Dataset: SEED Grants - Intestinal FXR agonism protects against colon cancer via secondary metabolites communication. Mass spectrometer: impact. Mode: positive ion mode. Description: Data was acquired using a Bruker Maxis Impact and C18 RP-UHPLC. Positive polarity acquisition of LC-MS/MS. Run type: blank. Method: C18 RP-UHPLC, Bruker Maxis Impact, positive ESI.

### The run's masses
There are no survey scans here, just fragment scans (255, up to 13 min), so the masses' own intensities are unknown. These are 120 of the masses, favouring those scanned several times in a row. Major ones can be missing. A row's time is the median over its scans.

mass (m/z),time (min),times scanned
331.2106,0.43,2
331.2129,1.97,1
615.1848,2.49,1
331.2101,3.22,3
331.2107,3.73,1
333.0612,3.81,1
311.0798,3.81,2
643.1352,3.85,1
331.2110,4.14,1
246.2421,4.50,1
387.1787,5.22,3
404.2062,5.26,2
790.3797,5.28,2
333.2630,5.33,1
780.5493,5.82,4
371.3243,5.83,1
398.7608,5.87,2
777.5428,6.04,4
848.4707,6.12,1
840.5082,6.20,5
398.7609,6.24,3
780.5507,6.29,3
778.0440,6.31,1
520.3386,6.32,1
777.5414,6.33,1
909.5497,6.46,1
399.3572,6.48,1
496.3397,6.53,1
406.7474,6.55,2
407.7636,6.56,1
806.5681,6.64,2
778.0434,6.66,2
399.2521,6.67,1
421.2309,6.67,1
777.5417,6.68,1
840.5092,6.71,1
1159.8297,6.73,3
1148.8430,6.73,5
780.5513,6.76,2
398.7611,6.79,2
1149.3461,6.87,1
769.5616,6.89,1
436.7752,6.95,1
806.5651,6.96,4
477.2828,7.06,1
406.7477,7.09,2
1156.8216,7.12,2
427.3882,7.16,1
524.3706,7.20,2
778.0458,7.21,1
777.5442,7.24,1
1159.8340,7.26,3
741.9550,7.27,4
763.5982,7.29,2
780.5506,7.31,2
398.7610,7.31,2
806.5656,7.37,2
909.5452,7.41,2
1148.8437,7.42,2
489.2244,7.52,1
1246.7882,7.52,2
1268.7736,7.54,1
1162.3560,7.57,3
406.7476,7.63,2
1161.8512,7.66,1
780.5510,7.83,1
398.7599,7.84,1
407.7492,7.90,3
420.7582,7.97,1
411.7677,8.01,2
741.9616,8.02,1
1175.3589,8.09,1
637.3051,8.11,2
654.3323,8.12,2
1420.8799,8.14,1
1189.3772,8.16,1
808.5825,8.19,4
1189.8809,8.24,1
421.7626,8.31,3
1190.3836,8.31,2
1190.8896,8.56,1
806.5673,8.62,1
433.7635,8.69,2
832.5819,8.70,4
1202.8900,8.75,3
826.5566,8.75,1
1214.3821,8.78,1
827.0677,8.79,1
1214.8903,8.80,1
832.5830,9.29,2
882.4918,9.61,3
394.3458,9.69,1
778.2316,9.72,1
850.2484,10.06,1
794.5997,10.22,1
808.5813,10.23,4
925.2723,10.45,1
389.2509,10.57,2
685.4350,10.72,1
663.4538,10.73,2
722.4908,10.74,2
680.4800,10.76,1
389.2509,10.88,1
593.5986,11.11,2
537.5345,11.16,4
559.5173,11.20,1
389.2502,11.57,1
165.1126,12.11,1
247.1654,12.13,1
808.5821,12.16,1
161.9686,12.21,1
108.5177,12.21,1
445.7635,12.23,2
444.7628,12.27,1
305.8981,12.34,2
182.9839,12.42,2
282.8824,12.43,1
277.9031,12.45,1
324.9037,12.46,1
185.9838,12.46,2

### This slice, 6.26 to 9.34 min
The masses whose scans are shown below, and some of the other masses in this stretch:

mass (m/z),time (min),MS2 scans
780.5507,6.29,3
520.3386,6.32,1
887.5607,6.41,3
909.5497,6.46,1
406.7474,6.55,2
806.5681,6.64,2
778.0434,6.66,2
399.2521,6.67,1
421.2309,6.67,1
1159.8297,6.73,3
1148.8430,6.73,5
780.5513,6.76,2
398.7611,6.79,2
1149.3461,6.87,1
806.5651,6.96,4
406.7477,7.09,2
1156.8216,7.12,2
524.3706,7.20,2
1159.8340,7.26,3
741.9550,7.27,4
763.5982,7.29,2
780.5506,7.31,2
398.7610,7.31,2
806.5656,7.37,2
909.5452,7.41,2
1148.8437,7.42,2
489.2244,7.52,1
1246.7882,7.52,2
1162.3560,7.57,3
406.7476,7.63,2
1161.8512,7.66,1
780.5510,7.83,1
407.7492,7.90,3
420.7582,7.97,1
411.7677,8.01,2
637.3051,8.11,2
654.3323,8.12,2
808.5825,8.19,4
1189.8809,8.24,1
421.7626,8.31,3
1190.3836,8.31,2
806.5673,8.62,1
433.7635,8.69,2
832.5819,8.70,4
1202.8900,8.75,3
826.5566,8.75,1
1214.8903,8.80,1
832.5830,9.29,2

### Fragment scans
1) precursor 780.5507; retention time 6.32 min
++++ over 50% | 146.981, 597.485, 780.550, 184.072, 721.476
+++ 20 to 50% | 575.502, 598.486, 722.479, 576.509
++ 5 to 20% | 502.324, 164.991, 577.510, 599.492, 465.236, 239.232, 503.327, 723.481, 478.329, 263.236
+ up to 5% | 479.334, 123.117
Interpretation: C42H80NNaO8P+; most likely C42H80NO8P as [M+Na]+. No structure assigned. Estimated probability 0.73. Class: Glycerophospholipids.
Peak assignments:
780.550 C42H80NNaO8P+ precursor
721.476 C39H71NaO8P+
502.324 C24H50NNaO6P+
478.329 C24H49NO6P+
465.236 C23H39NaO6P+
263.236 C18H31O+
146.981 C2H5NaO4P+

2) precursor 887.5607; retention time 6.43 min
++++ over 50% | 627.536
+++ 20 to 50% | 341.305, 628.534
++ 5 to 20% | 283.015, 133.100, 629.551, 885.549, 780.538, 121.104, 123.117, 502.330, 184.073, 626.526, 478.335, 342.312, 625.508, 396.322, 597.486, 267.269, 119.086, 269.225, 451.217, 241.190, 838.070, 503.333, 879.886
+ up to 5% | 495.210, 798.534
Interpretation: Likely the lipid PI 38:4 (C47H83O13P, [M+H]+). Estimated probability 0.76.
Peak assignments:
629.551 C41H73O4+
627.536 C41H71O4+
503.333 C23H52O9P+
341.305 C21H41O3+
283.015 C15H8O4P+
269.225 C20H29+
267.269 C18H35O+
123.117 C9H15+
119.086 C9H11+

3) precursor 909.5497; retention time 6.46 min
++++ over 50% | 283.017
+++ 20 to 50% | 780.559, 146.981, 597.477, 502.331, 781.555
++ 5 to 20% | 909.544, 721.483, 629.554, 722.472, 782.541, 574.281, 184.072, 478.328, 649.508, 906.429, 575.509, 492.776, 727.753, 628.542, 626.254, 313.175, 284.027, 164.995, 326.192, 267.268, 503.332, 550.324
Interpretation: Tentative composition C47H83NaO13P+. Another ion of the same compound would help confirm this.

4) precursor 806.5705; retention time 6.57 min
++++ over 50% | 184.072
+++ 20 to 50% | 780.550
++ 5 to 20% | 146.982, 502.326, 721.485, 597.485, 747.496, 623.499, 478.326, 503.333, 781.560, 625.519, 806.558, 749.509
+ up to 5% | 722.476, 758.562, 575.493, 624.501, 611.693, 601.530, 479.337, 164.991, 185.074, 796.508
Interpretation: C46H81NO8P+; most likely C46H80NO8P as [M+H]+. No structure assigned. Estimated probability 0.84. Class: Glycerophospholipids.
Peak assignments:
780.550 C44H79NO8P+
749.509 C43H74O8P+
747.496 C43H72O8P+
722.476 C40H69NO8P+
623.499 C34H72O7P+
502.326 C26H49NO6P+

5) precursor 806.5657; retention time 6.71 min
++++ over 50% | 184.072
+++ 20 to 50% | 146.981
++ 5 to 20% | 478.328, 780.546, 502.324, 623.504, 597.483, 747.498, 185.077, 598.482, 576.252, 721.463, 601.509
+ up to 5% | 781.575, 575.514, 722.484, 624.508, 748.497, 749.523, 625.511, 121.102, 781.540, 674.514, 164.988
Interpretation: C46H81NO8P+; most likely C46H80NO8P as [M+H]+. No structure assigned. Estimated probability 0.76.
Peak assignments:
747.498 C43H72O8P+
623.504 C41H67O4+
597.483 C32H70O7P+
575.514 C34H72O4P+
478.328 C24H49NO6P+

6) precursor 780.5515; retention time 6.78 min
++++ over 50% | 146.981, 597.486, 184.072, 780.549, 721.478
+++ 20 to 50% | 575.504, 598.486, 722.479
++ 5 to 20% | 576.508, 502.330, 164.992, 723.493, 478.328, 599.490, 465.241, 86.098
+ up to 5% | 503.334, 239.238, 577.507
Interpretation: C42H80NNaO8P+; most likely C42H80NO8P as [M+Na]+. No structure assigned. Estimated probability 0.74. Class: Glycerophospholipids.
Peak assignments:
780.549 C42H80NNaO8P+ precursor
723.493 C39H73NaO8P+
721.478 C39H71NaO8P+
575.504 C37H67O4+
502.330 C26H49NO6P+
164.992 C2H7NaO5P+
146.981 C2H5NaO4P+

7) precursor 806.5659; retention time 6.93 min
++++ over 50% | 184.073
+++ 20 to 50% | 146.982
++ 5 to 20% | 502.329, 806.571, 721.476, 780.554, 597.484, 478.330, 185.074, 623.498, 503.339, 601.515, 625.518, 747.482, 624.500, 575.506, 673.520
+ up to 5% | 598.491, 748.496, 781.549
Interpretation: C46H81NO8P+; most likely C46H80NO8P as [M+H]+. No structure assigned. Estimated probability 0.76.
Peak assignments:
806.571 C46H81NO8P+ precursor
780.554 C44H79NO8P+
721.476 C41H70O8P+
673.520 C45H69O4+
624.500 C40H66NO4+
623.498 C34H72O7P+
601.515 C39H69O4+
502.329 C26H49NO6P+
478.330 C24H49NO6P+

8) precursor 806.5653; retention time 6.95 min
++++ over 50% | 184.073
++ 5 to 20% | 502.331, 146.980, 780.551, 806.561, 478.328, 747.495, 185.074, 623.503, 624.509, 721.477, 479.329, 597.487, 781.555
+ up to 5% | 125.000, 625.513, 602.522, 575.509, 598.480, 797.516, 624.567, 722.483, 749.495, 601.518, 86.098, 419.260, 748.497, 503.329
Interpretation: Likely the lipid PC 38:6 (C46H80NO8P, [M+H]+). Estimated probability 0.79.
Peak assignments:
806.561 C46H81NO8P+ precursor
780.551 C44H79NO8P+
747.495 C43H72O8P+
721.477 C41H70O8P+
625.513 C34H74O7P+
624.509 C37H71NO4P+
502.331 C26H49NO6P+
479.329 C28H48O4P+
478.328 C24H49NO6P+
125.000 C2H6O4P+

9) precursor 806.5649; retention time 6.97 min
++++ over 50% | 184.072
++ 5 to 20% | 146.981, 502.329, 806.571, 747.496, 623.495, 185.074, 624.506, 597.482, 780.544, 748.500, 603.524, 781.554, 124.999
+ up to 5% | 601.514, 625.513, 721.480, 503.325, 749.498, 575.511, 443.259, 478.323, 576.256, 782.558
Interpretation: Likely the lipid PC 38:6 (C46H80NO8P, [M+H]+). Estimated probability 0.76.
Peak assignments:
806.571 C46H81NO8P+ precursor
747.496 C43H72O8P+
502.329 C26H49NO6P+
124.999 C2H6O4P+

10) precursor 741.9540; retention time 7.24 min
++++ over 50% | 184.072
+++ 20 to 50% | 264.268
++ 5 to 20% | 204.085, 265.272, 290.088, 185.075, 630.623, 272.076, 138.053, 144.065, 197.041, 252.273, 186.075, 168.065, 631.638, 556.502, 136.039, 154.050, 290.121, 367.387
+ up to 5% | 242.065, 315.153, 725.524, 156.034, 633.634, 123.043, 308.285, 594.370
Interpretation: By mass alone: 154.050 C7H8NO3+, 144.065 C6H10NO3+.

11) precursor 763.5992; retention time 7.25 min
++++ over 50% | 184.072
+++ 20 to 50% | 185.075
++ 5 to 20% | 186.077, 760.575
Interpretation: Tentative composition C41H84N2O8P+. Estimated probability 0.68.

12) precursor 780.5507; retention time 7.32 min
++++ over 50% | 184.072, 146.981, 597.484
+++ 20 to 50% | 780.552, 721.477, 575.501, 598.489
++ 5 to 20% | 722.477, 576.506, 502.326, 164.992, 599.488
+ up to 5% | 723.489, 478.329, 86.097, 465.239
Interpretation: Tentative composition C42H80NNaO8P+. Estimated probability 0.62. Class: Glycerophospholipids.
Peak assignments:
723.489 C39H73NaO8P+
721.477 C39H71NaO8P+
478.329 C24H49NO6P+
164.992 C2H7NaO5P+
146.981 C2H5NaO4P+

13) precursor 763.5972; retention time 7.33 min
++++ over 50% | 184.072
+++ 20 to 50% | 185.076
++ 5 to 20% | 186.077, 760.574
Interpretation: Tentative composition C41H84N2O8P+. Estimated probability 0.68.

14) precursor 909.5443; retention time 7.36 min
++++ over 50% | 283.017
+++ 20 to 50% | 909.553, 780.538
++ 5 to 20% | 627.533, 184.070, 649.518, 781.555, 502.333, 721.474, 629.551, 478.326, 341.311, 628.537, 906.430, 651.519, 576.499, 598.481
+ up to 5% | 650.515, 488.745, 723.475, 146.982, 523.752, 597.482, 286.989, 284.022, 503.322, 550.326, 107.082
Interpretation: Tentative composition C47H83NaO13P+.

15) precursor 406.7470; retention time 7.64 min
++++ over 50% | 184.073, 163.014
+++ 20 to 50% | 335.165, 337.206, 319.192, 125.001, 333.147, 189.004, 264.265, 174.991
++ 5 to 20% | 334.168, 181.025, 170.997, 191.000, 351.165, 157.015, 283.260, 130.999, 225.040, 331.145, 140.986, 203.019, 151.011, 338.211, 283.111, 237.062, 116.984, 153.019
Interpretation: No annotation.

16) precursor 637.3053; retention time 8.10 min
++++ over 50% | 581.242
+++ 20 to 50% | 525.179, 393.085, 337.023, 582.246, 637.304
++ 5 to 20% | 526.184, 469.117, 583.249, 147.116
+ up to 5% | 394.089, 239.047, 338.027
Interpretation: Tentative composition C33H51O8P2+. Estimated probability 0.58.
Chance of each structure for C33H50O8P2 [M+H]+:
0.47 CC(C)(C)c1ccc(OP2(=O)OCC3(CO2)COP(=O)(Oc2ccc(C(C)(C)C)cc2C(C)(C)C)OC3)c(C(C)(C)C)c1
0.53 other
Peak assignments:
637.304 C33H51O8P2+ precursor
581.242 C29H43O8P2+
525.179 C25H35O8P2+
469.117 C21H27O8P2+
393.085 C15H23O8P2+
337.023 C11H15O8P2+
239.047 C11H12O4P+
147.116 C11H15+

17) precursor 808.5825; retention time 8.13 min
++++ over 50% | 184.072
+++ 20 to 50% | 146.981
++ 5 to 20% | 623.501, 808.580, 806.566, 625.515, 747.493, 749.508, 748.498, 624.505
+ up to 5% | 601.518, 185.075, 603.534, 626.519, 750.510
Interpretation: Tentative composition C44H84NNaO8P+. Another ion of the same compound would help confirm this. Estimated probability 0.56.
Peak assignments:
808.580 C44H84NNaO8P+ precursor
749.508 C41H75NaO8P+
146.981 C2H5NaO4P+

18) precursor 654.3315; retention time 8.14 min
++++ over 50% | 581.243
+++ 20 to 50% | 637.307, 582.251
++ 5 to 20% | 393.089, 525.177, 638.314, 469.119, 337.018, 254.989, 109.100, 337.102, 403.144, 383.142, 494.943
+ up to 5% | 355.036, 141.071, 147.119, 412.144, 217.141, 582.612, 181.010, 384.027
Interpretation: Tentative composition C33H54NO8P2+. This spectrum alone may not be enough to confirm it. Estimated probability 0.65.
Chance of each structure for C33H50O8P2 [M+NH4]+:
0.34 CC(C)(C)c1ccc(OP2(=O)OCC3(CO2)COP(=O)(Oc2ccc(C(C)(C)C)cc2C(C)(C)C)OC3)c(C(C)(C)C)c1
0.66 other
Peak assignments:
638.314 C33H52O8P2+•
637.307 C33H51O8P2+
582.251 C29H44O8P2+•
581.243 C29H43O8P2+
525.177 C25H35O8P2+
469.119 C21H27O8P2+
412.144 C19H28NO5P2+
403.144 C18H29O6P2+
393.089 C18H21NO5P2+•
337.018 C18H11O3P2+

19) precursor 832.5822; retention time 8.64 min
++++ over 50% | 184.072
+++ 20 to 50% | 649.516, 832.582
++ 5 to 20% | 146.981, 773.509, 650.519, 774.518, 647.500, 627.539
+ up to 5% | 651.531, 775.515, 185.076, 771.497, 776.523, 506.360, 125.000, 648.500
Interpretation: Tentative composition C46H84NNaO8P+. Estimated probability 0.61. Class: Glycerophospholipids.
Peak assignments:
773.509 C43H75NaO8P+
146.981 C2H5NaO4P+

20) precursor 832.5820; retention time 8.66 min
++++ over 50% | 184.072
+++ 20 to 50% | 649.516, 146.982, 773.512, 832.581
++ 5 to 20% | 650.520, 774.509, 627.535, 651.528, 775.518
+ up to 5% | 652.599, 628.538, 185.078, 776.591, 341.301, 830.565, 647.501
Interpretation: Tentative composition C46H84NNaO8P+. Estimated probability 0.61. Class: Glycerophospholipids.
Peak assignments:
832.581 C46H84NNaO8P+ precursor
773.512 C43H75NaO8P+
628.538 C35H76NNaO4P+
146.982 C2H5NaO4P+

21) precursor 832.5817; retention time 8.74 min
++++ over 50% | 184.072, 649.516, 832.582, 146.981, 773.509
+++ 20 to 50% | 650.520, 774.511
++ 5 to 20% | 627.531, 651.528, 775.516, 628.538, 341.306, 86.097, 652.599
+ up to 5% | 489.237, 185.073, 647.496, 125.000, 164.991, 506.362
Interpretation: Tentative composition C46H84NNaO8P+. Estimated probability 0.61. Class: Glycerophospholipids.
Peak assignments:
832.582 C46H84NNaO8P+ precursor
773.509 C43H75NaO8P+
628.538 C35H76NNaO4P+
489.237 C25H39NaO6P+
341.306 C21H41O3+
146.981 C2H5NaO4P+

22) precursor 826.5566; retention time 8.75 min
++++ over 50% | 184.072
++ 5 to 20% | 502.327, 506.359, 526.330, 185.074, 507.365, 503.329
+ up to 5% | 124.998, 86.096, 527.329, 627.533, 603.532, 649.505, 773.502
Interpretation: Tentative composition C45H81NO10P+. Estimated probability 0.80. Class: Glycerophospholipids.
Peak assignments:
526.330 C28H49NO6P+
506.359 C26H53NO6P+
502.327 C26H49NO6P+

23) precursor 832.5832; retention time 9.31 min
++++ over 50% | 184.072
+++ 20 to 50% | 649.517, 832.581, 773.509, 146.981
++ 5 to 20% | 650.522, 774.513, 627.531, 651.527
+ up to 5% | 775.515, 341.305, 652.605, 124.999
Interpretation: Tentative composition C46H84NNaO8P+. Estimated probability 0.61. Class: Glycerophospholipids.
Peak assignments:
832.581 C46H84NNaO8P+ precursor
773.509 C43H75NaO8P+
650.522 C37H74NNaO4P+
146.981 C2H5NaO4P+

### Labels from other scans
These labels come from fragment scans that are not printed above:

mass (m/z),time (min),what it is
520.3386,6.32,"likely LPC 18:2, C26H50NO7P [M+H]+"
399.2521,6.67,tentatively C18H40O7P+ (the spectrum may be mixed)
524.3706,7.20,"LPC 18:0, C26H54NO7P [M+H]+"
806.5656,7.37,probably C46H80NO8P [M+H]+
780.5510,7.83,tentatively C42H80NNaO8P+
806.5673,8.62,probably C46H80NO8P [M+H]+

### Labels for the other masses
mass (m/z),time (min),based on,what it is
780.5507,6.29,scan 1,probably C42H80NO8P [M+Na]+
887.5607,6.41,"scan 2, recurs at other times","likely PI 38:4, C47H83O13P [M+H]+ (perhaps background, or a peak's tail)"
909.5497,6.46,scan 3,tentatively C47H83NaO13P+
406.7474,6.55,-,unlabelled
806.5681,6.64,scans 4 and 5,probably C46H80NO8P [M+H]+
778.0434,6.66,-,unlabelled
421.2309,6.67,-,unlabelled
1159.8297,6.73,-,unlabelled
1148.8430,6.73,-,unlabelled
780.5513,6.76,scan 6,probably C42H80NO8P [M+Na]+
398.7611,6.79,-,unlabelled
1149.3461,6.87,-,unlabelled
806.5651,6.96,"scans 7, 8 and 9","likely PC 38:6, C46H80NO8P [M+H]+"
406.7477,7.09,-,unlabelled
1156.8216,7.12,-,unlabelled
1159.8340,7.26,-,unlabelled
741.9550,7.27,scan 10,unlabelled
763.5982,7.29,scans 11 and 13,tentatively C41H84N2O8P+
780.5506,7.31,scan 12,tentatively C42H80NNaO8P+
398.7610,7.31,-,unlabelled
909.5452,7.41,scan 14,tentatively C47H83NaO13P+
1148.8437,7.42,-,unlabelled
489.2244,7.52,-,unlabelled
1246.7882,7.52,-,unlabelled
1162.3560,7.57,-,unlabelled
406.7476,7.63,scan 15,unlabelled
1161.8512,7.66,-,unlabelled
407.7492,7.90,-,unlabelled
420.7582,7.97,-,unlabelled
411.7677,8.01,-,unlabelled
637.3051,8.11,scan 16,tentatively C33H51O8P2+
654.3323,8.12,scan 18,tentatively C33H54NO8P2+
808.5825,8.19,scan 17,tentatively C44H84NNaO8P+
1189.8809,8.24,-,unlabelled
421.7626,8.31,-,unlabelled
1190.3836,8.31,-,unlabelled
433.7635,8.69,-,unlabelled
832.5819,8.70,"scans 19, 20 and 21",tentatively C46H84NNaO8P+
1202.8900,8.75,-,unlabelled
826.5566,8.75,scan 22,tentatively C45H81NO10P+
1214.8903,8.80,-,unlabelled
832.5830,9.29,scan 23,tentatively C46H84NNaO8P+